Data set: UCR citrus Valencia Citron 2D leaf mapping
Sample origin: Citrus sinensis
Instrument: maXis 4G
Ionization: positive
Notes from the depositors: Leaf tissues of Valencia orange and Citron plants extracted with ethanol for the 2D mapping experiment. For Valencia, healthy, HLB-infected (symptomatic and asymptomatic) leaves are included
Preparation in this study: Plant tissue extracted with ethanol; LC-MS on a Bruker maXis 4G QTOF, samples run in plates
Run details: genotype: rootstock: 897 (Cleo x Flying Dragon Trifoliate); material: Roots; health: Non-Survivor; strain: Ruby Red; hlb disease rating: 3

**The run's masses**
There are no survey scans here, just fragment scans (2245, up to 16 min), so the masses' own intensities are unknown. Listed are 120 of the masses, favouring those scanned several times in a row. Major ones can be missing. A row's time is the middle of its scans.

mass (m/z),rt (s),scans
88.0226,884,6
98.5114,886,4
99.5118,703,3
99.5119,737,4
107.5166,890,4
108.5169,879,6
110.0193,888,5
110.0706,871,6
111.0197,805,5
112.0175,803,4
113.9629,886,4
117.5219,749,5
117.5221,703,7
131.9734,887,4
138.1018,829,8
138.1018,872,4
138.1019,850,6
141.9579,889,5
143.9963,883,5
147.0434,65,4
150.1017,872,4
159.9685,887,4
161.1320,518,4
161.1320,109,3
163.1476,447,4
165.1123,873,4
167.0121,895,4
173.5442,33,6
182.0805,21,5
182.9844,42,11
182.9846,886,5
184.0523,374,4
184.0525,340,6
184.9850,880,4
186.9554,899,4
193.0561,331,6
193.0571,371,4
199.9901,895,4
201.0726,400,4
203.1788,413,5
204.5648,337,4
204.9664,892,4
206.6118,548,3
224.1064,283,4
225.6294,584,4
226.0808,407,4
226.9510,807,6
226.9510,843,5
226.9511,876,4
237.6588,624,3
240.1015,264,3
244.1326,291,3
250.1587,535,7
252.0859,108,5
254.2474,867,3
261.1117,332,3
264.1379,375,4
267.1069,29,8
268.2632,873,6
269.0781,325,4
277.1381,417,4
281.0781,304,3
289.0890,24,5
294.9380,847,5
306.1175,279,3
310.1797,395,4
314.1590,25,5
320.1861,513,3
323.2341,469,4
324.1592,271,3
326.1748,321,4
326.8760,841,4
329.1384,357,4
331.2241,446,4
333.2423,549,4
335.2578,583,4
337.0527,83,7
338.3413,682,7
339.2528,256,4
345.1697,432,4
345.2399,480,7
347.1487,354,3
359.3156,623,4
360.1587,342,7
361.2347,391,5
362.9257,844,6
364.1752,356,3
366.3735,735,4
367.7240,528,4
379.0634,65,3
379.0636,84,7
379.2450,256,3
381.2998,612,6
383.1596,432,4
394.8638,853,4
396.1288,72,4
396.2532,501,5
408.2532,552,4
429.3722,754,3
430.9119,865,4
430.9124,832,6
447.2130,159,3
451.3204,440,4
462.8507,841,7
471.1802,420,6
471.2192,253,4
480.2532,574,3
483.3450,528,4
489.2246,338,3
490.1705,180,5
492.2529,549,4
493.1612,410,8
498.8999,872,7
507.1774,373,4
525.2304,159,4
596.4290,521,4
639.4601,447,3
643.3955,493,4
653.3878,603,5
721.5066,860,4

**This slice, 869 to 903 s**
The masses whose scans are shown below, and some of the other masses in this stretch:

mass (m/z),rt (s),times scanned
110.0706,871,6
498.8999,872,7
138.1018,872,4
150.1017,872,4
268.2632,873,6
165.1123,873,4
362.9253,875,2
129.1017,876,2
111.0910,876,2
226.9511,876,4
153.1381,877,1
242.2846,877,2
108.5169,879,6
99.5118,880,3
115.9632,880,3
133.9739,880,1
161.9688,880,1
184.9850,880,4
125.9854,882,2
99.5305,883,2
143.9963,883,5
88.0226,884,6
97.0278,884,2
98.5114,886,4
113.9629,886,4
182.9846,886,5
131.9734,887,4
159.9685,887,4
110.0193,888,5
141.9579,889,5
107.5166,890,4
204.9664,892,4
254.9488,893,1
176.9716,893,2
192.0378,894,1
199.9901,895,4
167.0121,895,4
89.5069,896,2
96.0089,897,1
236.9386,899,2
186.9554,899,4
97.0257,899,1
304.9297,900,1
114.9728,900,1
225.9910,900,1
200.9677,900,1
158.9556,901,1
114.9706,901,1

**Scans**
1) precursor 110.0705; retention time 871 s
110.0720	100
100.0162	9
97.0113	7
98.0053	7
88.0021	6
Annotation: C5H8N3+; most likely C5H7N3 as [M+H]+. No structure assigned.

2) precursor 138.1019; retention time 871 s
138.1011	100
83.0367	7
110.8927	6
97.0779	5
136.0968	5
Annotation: Composition C7H12N3+; not identified further. This scan alone may not settle the call.

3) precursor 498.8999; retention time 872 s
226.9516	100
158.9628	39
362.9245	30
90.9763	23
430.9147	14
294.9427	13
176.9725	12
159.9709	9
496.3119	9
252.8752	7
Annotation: Reads as salt cluster ion.

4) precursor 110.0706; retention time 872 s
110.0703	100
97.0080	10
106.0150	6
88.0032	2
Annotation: C5H8N3+; most likely C5H7N3 as [M+H]+. No structure assigned.

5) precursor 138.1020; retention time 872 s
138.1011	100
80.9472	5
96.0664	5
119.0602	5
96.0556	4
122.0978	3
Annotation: Tentative composition C7H12N3+.

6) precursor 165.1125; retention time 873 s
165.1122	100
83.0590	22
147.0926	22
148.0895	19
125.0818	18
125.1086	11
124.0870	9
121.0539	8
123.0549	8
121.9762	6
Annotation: Composition C8H13N4+; not identified further. This scan alone may not settle the call.

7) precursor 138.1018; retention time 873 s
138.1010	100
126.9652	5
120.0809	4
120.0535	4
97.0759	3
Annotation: Tentative composition C7H12N3+. This scan alone may not settle the call.

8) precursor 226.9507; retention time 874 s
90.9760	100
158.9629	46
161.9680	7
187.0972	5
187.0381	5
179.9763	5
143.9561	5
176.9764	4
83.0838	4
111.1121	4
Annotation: Reads as salt cluster ion.

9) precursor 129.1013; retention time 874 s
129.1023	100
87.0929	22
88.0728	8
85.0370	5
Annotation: Composition C6H13N2O+; not identified further. This scan alone may not settle the call.

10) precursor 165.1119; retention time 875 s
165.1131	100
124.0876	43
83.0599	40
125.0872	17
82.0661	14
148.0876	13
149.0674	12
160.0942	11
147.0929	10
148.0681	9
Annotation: Tentative composition C8H13N4+. This scan alone may not settle the call.
Peak formulas, by exact mass: 165.1131: C8H13N4+ (precursor); 148.0876: C8H10N3+; 124.0876: C6H10N3+; 83.0599: C4H7N2+; 82.0661: C5H8N+

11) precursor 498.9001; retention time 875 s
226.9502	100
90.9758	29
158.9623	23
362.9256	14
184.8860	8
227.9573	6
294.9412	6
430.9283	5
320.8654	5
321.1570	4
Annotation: Reads as salt cluster ion.

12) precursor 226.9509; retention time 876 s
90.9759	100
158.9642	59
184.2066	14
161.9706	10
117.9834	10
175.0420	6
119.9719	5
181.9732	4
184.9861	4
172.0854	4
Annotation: Reads as salt cluster ion.

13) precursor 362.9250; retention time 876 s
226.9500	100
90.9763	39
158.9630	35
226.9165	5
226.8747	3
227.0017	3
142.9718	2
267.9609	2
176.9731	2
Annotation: Reads as salt cluster ion.

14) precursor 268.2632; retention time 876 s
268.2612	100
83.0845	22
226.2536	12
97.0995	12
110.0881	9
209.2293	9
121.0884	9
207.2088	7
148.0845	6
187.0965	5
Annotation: Tentative composition C17H34NO+.

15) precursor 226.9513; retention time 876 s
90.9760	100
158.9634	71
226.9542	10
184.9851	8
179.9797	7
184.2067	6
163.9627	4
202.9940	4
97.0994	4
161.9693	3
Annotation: Reads as salt cluster ion.

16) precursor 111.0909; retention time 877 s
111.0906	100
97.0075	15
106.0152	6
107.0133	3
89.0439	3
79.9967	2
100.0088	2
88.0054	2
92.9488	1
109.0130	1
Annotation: Tentative composition C6H11N2+. This scan alone may not settle the call.

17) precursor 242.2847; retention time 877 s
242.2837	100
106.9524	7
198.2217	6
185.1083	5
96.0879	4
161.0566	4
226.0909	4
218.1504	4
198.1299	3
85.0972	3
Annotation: Tentative composition C16H36N+.

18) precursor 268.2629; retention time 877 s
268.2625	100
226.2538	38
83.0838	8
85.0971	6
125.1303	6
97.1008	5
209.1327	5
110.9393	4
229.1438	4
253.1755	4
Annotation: Tentative composition C17H34NO+.
Peak formulas, by exact mass: 268.2625: C17H34NO+ (precursor); 226.2538: C15H32N+; 97.1008: C7H13+; 83.0838: C6H11+

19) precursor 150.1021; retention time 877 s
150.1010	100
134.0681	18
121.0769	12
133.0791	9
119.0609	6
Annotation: C8H12N3+; most likely C8H11N3 as [M+H]+. No structure assigned.

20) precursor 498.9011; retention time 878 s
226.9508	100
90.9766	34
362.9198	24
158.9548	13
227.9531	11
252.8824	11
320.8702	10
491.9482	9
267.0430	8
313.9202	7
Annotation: Reads as salt cluster ion. This scan alone may not settle the call.

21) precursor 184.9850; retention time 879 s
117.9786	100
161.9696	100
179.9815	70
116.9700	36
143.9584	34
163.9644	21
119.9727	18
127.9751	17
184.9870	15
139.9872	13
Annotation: Reads as inorganic or metal-containing ion.

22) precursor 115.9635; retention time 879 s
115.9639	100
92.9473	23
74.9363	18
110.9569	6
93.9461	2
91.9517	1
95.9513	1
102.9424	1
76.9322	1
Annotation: Reads as inorganic or metal-containing ion.

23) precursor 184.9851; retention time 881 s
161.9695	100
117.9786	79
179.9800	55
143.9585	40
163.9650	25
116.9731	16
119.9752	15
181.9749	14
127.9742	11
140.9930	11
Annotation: Reads as inorganic or metal-containing ion.

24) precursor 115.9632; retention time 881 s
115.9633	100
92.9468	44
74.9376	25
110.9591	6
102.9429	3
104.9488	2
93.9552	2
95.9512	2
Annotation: Reads as inorganic or metal-containing ion.

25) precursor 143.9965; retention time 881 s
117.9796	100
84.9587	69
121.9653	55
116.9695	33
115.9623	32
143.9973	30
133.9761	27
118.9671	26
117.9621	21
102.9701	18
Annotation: Reads as inorganic or metal-containing ion.

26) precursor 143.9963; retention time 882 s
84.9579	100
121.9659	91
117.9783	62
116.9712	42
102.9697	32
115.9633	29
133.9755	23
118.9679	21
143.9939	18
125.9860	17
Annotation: Reads as inorganic or metal-containing ion.

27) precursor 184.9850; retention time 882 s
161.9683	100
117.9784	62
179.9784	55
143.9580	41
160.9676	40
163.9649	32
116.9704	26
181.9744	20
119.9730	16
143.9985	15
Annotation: Reads as inorganic or metal-containing ion.

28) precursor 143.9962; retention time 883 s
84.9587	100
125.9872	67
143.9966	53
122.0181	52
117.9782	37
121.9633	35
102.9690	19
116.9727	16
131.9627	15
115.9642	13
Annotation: Reads as inorganic or metal-containing ion.

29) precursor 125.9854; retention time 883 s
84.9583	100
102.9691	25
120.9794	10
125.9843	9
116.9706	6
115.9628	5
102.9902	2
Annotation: Reads as calcium adduct ion (CaC3H4NO2+).

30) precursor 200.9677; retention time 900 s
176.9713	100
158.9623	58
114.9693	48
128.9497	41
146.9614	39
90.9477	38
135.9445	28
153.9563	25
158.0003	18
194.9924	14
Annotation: Reads as inorganic or metal-containing ion.

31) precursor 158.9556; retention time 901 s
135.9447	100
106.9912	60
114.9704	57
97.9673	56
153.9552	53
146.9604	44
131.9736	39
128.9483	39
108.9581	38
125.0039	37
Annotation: Reads as inorganic or metal-containing ion.

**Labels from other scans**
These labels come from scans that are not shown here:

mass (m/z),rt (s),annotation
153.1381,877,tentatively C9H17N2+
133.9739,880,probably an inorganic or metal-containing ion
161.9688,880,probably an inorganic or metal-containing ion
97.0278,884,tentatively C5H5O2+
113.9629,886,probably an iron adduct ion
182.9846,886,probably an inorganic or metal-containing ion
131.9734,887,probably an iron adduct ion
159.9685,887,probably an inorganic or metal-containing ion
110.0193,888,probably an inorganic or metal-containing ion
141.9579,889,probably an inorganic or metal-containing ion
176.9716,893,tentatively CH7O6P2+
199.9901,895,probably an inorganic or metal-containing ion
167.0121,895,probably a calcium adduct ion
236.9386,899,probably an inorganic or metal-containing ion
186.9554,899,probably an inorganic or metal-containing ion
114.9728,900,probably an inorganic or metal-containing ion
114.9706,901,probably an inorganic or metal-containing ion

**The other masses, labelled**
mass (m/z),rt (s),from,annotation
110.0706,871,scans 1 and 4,probably C5H7N3 [M+H]+
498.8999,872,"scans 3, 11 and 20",probably a salt cluster ion
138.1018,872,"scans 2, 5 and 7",probably C7H12N3+
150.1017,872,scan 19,probably C8H11N3 [M+H]+
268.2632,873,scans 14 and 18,tentatively C17H34NO+
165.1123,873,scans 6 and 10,probably C8H13N4+
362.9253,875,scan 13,probably a salt cluster ion
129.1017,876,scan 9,probably C6H13N2O+
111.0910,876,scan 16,tentatively C6H11N2+
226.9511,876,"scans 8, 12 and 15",probably a salt cluster ion
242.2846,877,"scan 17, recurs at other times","tentatively C16H36N+ (perhaps background, or a peak's tail)"
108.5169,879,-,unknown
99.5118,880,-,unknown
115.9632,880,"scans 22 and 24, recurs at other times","probably an inorganic or metal-containing ion (perhaps background, or a peak's tail)"
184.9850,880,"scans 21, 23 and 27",probably an inorganic or metal-containing ion
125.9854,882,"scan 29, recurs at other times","probably a calcium adduct ion (perhaps background, or a peak's tail)"
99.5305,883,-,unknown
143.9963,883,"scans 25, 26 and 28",probably an inorganic or metal-containing ion
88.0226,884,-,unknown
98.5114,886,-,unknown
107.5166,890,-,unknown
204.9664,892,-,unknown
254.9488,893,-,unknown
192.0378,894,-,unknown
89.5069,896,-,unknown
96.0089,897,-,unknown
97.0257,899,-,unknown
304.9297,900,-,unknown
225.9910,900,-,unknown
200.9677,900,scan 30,probably an inorganic or metal-containing ion
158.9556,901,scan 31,probably an inorganic or metal-containing ion